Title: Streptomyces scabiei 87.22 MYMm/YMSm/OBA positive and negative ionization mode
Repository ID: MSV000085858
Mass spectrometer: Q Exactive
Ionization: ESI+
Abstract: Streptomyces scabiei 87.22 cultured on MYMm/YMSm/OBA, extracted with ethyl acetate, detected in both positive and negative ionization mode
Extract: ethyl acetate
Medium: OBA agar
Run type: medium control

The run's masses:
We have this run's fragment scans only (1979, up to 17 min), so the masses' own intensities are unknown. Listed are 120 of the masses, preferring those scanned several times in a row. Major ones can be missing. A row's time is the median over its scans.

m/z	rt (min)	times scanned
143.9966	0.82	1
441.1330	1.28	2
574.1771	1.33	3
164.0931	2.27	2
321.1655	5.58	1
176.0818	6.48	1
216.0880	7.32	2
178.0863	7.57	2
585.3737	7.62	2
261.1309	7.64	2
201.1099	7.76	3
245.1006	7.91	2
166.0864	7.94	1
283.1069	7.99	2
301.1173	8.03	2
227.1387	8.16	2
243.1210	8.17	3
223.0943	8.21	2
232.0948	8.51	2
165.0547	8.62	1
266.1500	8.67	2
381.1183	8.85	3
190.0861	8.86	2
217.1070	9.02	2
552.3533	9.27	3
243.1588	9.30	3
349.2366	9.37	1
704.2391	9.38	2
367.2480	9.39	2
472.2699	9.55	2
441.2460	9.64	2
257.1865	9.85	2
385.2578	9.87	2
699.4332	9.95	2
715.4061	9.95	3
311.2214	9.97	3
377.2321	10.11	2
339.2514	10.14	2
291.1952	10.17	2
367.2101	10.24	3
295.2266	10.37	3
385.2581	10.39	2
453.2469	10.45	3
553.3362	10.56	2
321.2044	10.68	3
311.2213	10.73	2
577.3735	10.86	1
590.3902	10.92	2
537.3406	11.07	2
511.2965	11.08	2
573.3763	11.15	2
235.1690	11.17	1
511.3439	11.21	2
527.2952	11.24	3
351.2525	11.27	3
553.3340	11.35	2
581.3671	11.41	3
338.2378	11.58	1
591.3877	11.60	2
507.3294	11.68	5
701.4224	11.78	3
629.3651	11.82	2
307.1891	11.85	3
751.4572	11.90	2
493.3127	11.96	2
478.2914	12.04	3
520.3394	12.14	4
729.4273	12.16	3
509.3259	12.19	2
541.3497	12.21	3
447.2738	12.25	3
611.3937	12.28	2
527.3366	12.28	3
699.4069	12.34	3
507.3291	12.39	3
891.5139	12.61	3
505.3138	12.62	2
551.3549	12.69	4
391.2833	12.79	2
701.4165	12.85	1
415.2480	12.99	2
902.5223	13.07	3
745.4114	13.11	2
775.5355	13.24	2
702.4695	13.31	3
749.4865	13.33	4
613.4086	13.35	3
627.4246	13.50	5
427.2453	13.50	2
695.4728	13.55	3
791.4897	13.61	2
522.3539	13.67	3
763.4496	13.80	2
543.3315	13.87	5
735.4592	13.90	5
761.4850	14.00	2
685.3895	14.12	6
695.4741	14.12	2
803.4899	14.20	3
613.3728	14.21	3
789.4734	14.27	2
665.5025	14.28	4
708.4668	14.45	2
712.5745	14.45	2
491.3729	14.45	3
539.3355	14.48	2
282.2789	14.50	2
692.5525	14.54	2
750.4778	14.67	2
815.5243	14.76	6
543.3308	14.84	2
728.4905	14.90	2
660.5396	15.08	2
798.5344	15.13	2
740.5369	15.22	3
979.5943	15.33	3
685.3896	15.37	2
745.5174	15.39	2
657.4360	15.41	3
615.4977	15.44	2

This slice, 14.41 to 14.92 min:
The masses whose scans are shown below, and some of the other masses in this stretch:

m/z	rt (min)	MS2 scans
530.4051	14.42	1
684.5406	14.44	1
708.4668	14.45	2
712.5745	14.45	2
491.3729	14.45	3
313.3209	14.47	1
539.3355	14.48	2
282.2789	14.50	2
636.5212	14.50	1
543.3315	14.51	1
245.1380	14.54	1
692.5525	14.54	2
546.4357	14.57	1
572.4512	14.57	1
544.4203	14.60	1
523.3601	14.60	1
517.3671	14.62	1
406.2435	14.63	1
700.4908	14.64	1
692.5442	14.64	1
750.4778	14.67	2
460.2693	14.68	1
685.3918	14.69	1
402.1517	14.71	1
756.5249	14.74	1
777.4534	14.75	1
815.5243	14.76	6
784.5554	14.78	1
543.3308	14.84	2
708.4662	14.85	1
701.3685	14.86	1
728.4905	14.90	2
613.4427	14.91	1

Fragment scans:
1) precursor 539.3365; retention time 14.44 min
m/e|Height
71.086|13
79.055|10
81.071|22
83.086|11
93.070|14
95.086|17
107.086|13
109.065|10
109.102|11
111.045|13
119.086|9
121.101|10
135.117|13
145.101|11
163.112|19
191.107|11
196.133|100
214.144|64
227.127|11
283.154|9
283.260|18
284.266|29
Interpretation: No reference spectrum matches. No formula scored well. By mass alone: 163.112 C11H15O+, 145.101 C11H13+, 135.117 C10H15+, 121.101 C9H13+, 119.086 C9H11+, 111.045 C6H7O2+, 109.102 C8H13+, 109.065 C7H9O+, 107.086 C8H11+, 95.086 C7H11+, 93.070 C7H9+, 83.086 C6H11+, 79.055 C6H7+.

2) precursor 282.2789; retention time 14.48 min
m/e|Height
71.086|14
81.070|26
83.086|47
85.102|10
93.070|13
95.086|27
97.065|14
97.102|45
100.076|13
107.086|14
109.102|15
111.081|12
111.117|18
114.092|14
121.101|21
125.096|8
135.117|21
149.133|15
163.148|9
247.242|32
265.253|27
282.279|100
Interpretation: Tentatively the lipid FA 18:1 amide (C18H35NO, [M+H]+). (p = 0.52).
Assigned peaks: 71.086 C5H11+ | 81.070 C6H9+ | 83.086 C6H11+ | 85.102 C6H13+ | 93.070 C7H9+ | 95.086 C7H11+ | 97.065 C6H9O+ | 97.102 C7H13+ | 100.076 C5H10NO+ | 107.086 C8H11+ | 109.102 C8H13+ | 111.081 C7H11O+ | 111.117 C8H15+ | 114.092 C6H12NO+ | 121.101 C9H13+ | 125.096 C8H13O+ | 135.117 C10H15+ | 149.133 C11H17+ | 247.242 C18H31+ (H2O + NH3 lost) | 265.253 C18H33O+ (NH3 lost) | 282.279 precursor

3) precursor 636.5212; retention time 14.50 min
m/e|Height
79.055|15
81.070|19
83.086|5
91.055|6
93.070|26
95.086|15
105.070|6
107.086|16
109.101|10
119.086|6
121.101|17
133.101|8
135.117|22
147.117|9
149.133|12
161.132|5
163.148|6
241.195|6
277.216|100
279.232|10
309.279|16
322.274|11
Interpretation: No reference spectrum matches. Ranked ion formulas (unconfirmed): C38H70NO6+ 0.40. By mass alone: 163.148 C12H19+, 149.133 C11H17+, 147.117 C11H15+, 135.117 C10H15+, 133.101 C10H13+, 121.101 C9H13+, 119.086 C9H11+, 109.101 C8H13+, 107.086 C8H11+, 105.070 C8H9+, 95.086 C7H11+, 93.070 C7H9+, 91.055 C7H7+, 83.086 C6H11+, 81.070 C6H9+, 79.055 C6H7+.

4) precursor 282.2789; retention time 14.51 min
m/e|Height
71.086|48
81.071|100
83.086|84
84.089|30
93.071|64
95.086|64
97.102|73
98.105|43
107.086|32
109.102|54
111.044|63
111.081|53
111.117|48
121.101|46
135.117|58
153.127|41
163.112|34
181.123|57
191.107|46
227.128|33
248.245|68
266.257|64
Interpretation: Composition C18H36NO+; not identified further. (p = 0.99).
Assigned peaks: 71.086 C5H11+ | 81.071 C6H9+ | 83.086 C6H11+ | 93.071 C7H9+ | 95.086 C7H11+ | 97.102 C7H13+ | 107.086 C8H11+ | 109.102 C8H13+ | 111.081 C7H11O+ | 111.117 C8H15+ | 121.101 C9H13+ | 135.117 C10H15+ | 153.127 C10H17O+

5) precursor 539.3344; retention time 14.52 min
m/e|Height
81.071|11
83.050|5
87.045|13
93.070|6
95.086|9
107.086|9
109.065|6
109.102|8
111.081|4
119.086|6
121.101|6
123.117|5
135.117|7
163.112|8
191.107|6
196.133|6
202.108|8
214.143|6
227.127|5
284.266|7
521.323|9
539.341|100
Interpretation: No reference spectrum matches. No formula scored well. By mass alone: 163.112 C11H15O+, 135.117 C10H15+, 123.117 C9H15+, 121.101 C9H13+, 119.086 C9H11+, 111.081 C7H11O+, 109.102 C8H13+, 109.065 C7H9O+, 107.086 C8H11+, 95.086 C7H11+, 93.070 C7H9+, 87.045 C4H7O2+, 83.050 C5H7O+, 81.071 C6H9+.

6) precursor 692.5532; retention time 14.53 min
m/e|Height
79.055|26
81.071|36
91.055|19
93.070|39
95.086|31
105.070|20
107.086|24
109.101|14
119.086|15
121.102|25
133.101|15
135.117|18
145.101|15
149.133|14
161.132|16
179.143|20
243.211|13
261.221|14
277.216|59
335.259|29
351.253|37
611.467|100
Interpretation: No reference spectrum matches. No formula scored well. By mass alone: 161.132 C12H17+, 149.133 C11H17+, 145.101 C11H13+, 135.117 C10H15+, 133.101 C10H13+, 121.102 C9H13+, 119.086 C9H11+, 109.101 C8H13+, 107.086 C8H11+, 105.070 C8H9+, 95.086 C7H11+, 93.070 C7H9+, 91.055 C7H7+. Often a marker: 91.055 (benzyl or tropylium); isomers are possible.

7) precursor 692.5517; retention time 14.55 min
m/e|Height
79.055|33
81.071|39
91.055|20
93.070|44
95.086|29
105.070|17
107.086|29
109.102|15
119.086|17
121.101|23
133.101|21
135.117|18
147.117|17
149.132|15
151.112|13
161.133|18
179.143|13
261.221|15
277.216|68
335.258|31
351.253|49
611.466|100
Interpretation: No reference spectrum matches. No formula scored well. By mass alone: 161.133 C12H17+, 149.132 C11H17+, 147.117 C11H15+, 135.117 C10H15+, 133.101 C10H13+, 121.101 C9H13+, 119.086 C9H11+, 109.102 C8H13+, 107.086 C8H11+, 105.070 C8H9+, 95.086 C7H11+, 93.070 C7H9+, 91.055 C7H7+. Often a marker: 91.055 (benzyl or tropylium); isomers are possible.

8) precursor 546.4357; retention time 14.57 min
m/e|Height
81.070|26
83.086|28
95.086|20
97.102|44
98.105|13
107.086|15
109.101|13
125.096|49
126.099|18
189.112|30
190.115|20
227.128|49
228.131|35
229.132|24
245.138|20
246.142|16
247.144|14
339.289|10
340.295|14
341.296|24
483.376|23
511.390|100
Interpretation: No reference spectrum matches. No formula scored well. By mass alone: 125.096 C8H13O+, 109.101 C8H13+, 107.086 C8H11+, 97.102 C7H13+, 95.086 C7H11+, 83.086 C6H11+, 81.070 C6H9+.

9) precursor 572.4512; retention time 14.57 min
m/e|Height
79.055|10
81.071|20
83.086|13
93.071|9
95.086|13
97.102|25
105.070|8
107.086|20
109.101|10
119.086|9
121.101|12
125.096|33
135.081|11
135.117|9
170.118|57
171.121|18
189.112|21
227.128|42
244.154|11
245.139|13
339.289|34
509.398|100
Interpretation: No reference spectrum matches. No formula scored well. By mass alone: 170.118 C9H16NO2+, 135.117 C10H15+, 135.081 C9H11O+, 125.096 C8H13O+, 121.101 C9H13+, 119.086 C9H11+, 109.101 C8H13+, 107.086 C8H11+, 105.070 C8H9+, 95.086 C7H11+, 83.086 C6H11+, 81.071 C6H9+, 79.055 C6H7+.

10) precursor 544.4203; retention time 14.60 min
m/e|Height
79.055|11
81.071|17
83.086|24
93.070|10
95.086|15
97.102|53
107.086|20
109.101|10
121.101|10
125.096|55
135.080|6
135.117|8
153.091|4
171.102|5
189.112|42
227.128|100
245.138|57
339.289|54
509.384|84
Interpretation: Best ion formula, uncertain: C30H58NO7+.
Assigned peaks: 79.055 C6H7+ | 81.071 C6H9+ | 83.086 C6H11+ | 93.070 C7H9+ | 95.086 C7H11+ | 97.102 C7H13+ | 107.086 C8H11+ | 109.101 C8H13+ | 121.101 C9H13+ | 125.096 C8H13O+ | 135.080 C9H11O+ | 135.117 C10H15+ | 153.091 C9H13O2+ | 171.102 C9H15O3+ | 189.112 C9H17O4+ | 227.128 C12H19O4+ | 245.138 C12H21O5+ | 339.289 C21H39O3+ | 509.384 C30H53O6+ (H2O + NH3 lost)

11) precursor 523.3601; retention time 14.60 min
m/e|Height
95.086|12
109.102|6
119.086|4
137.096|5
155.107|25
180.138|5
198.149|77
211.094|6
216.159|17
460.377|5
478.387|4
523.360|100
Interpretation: Best ion formula, uncertain: C28H52NaO7+. The call may need more than this one scan.

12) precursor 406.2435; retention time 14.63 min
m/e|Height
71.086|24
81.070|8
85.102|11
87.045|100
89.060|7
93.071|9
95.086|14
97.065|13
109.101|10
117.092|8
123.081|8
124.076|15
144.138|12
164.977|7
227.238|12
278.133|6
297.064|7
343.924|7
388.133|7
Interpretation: Best ion formula, uncertain: C19H36NO8+. (p = 0.62).
Assigned peaks: 71.086 C5H11+ | 81.070 C6H9+ | 85.102 C6H13+ | 87.045 C4H7O2+ | 89.060 C4H9O2+ | 93.071 C7H9+ | 95.086 C7H11+ | 97.065 C6H9O+ | 109.101 C8H13+ | 117.092 C6H13O2+ | 123.081 C8H11O+ | 124.076 C7H10NO+ | 144.138 C8H18NO+ | 227.238 C15H31O+

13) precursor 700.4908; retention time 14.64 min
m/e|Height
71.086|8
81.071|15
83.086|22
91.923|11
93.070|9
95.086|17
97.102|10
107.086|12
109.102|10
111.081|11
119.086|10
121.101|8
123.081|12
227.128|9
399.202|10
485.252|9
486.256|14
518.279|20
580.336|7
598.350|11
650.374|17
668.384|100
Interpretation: Best ion formula, uncertain: C38H71NO8P+. Much of the strong signal is not assigned to this ion.

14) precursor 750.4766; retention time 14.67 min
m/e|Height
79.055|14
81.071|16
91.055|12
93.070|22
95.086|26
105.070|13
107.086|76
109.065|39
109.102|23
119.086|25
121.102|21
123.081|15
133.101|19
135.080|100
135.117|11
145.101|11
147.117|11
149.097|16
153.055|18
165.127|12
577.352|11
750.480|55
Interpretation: Best ion formula, uncertain: C41H68NO11+. (p = 0.55).
Assigned peaks: 79.055 C6H7+ | 81.071 C6H9+ | 91.055 C7H7+ | 93.070 C7H9+ | 95.086 C7H11+ | 105.070 C8H9+ | 107.086 C8H11+ | 109.065 C7H9O+ | 109.102 C8H13+ | 119.086 C9H11+ | 121.102 C9H13+ | 123.081 C8H11O+ | 133.101 C10H13+ | 135.080 C9H11O+ | 135.117 C10H15+ | 145.101 C11H13+ | 147.117 C11H15+ | 149.097 C10H13O+ | 153.055 C8H9O3+ | 165.127 C11H17O+ | 750.480 precursor
Structure candidates for C41H67NO11 [M+H]+, most likely first: Venturicidin A, CCC(=O)C(C)C(O)C(C)CC(C)C1OC(=O)CC2(O)CC=C(C)C(O2)C(C)=CCCCC(OC2CC(OC(N)=O)C(O)C(C)O2)C=CC(C)CC1C 22% | other 78%

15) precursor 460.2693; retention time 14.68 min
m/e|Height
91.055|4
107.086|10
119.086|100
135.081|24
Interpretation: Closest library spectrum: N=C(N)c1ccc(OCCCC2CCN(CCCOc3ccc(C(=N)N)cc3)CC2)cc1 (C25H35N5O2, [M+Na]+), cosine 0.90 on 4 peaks; too weak to name it. Ranked ion formulas (unconfirmed): C26H38NO6+ 0.85. If C26H38NO6+: fragments: 135.081 C9H11O+, 119.086 C9H11+, 107.086 C8H11+, 91.055 C7H7+.

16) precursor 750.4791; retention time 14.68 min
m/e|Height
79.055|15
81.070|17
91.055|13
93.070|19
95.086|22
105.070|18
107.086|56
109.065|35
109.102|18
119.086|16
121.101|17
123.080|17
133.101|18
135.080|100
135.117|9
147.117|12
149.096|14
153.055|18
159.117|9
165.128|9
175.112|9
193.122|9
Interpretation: Best ion formula, uncertain: C41H68NO11+. (p = 0.55).
Assigned peaks: 79.055 C6H7+ | 81.070 C6H9+ | 91.055 C7H7+ | 93.070 C7H9+ | 95.086 C7H11+ | 105.070 C8H9+ | 107.086 C8H11+ | 109.065 C7H9O+ | 109.102 C8H13+ | 119.086 C9H11+ | 121.101 C9H13+ | 123.080 C8H11O+ | 133.101 C10H13+ | 135.080 C9H11O+ | 135.117 C10H15+ | 147.117 C11H15+ | 149.096 C10H13O+ | 153.055 C8H9O3+ | 159.117 C12H15+ | 165.128 C11H17O+ | 175.112 C12H15O+ | 193.122 C12H17O2+
Structure candidates for C41H67NO11 [M+H]+, most likely first: Venturicidin A, CCC(=O)C(C)C(O)C(C)CC(C)C1OC(=O)CC2(O)CC=C(C)C(O2)C(C)=CCCCC(OC2CC(OC(N)=O)C(O)C(C)O2)C=CC(C)CC1C 22% | other 78%

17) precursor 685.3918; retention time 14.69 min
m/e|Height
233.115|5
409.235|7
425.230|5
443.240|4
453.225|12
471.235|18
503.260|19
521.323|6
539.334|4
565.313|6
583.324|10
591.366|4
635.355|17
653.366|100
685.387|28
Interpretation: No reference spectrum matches. No formula scored well. Neutral losses: CH4O to 653.366.

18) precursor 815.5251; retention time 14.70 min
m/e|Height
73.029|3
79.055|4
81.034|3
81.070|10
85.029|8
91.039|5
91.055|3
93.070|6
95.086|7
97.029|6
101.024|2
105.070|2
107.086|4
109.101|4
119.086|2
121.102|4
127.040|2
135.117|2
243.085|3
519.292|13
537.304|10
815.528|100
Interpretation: Ion C45H76NaO11+, likely [M+Na]+ of C45H76O11; structure open. (p = 0.76).
Assigned peaks: 73.029 C3H5O2+ | 79.055 C6H7+ | 81.034 C5H5O+ | 81.070 C6H9+ | 85.029 C4H5O2+ | 91.039 C3H7O3+ | 91.055 C7H7+ | 93.070 C7H9+ | 95.086 C7H11+ | 97.029 C5H5O2+ | 101.024 C4H5O3+ | 105.070 C8H9+ | 107.086 C8H11+ | 109.101 C8H13+ | 119.086 C9H11+ | 121.102 C9H13+ | 127.040 C6H7O3+ | 135.117 C10H15+ | 243.085 C9H16NaO6+ | 537.304 C27H46NaO9+ | 815.528 precursor

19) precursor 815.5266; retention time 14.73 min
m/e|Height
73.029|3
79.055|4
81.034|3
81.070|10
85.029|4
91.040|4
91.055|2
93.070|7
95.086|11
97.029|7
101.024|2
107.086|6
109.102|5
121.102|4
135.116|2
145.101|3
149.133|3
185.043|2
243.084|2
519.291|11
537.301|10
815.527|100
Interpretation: Ion C45H76NaO11+, likely [M+Na]+ of C45H76O11; structure open. (p = 0.74).
Assigned peaks: 73.029 C3H5O2+ | 79.055 C6H7+ | 81.034 C5H5O+ | 81.070 C6H9+ | 85.029 C4H5O2+ | 91.040 C3H7O3+ | 91.055 C7H7+ | 93.070 C7H9+ | 95.086 C7H11+ | 97.029 C5H5O2+ | 101.024 C4H5O3+ | 107.086 C8H11+ | 109.102 C8H13+ | 121.102 C9H13+ | 135.116 C10H15+ | 145.101 C11H13+ | 149.133 C11H17+ | 185.043 C6H10NaO5+ | 243.084 C9H16NaO6+ | 815.527 precursor

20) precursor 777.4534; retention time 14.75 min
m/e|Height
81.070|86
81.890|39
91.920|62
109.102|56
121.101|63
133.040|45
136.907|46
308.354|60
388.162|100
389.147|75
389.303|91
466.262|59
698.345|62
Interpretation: Composition C41H70KO11+; not identified further. This ion alone may not settle the call.

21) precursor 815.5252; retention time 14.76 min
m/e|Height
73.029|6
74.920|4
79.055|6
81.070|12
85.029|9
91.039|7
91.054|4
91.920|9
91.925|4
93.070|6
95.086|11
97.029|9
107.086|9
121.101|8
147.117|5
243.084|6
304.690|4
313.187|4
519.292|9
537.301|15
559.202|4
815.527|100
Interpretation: Best ion formula, uncertain: C45H76NaO11+. A better scan would help confirm this. (p = 0.74).
Assigned peaks: 73.029 C3H5O2+ | 79.055 C6H7+ | 81.070 C6H9+ | 85.029 C4H5O2+ | 91.039 C3H7O3+ | 91.054 C7H7+ | 93.070 C7H9+ | 95.086 C7H11+ | 97.029 C5H5O2+ | 107.086 C8H11+ | 121.101 C9H13+ | 147.117 C11H15+ | 243.084 C9H16NaO6+ | 313.187 C13H29O8+ | 815.527 precursor

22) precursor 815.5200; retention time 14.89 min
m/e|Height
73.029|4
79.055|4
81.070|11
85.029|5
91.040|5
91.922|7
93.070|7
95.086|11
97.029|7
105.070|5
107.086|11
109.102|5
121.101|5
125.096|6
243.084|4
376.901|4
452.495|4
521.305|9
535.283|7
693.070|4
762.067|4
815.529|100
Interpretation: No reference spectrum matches. No formula scored well. By mass alone: 125.096 C8H13O+, 121.101 C9H13+, 109.102 C8H13+, 107.086 C8H11+, 105.070 C8H9+, 97.029 C5H5O2+, 95.086 C7H11+, 93.070 C7H9+, 85.029 C4H5O2+, 81.070 C6H9+.

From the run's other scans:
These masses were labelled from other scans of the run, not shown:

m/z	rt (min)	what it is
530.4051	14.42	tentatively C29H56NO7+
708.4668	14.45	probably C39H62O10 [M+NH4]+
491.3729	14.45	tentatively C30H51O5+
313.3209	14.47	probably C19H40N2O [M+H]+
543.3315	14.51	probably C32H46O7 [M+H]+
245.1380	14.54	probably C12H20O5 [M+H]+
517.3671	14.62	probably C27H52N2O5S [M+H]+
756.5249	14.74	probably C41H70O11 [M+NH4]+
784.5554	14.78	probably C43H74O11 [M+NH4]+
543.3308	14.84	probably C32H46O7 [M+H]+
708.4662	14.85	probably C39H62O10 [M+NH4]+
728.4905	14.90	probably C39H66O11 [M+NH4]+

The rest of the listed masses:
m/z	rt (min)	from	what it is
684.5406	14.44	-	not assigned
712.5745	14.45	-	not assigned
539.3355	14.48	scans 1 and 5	not assigned
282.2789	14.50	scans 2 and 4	tentatively FA 18:1 amide, C18H35NO [M+H]+, usually a lab contaminant
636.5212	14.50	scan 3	not assigned
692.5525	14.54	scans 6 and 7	not assigned
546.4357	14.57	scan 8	not assigned
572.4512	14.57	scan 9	not assigned
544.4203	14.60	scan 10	tentatively C30H58NO7+
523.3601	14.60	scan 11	tentatively C28H52NaO7+
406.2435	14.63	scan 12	tentatively C19H36NO8+
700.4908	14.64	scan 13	tentatively C38H71NO8P+ (the spectrum may be mixed)
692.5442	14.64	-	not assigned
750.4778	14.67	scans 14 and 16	tentatively C41H68NO11+
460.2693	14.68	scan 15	not assigned
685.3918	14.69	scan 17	not assigned
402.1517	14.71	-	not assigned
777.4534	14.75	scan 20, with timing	probably [M+K]+ of the molecule that gives 756.5249 (C41H70O11)
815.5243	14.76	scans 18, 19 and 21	probably C45H76O11 [M+Na]+
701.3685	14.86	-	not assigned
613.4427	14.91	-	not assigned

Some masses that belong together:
- At 14.74 min, 2 masses probably come from one molecule, C41H70O11: 756.5249 [M+NH4]+ and 777.4534 [M+K]+.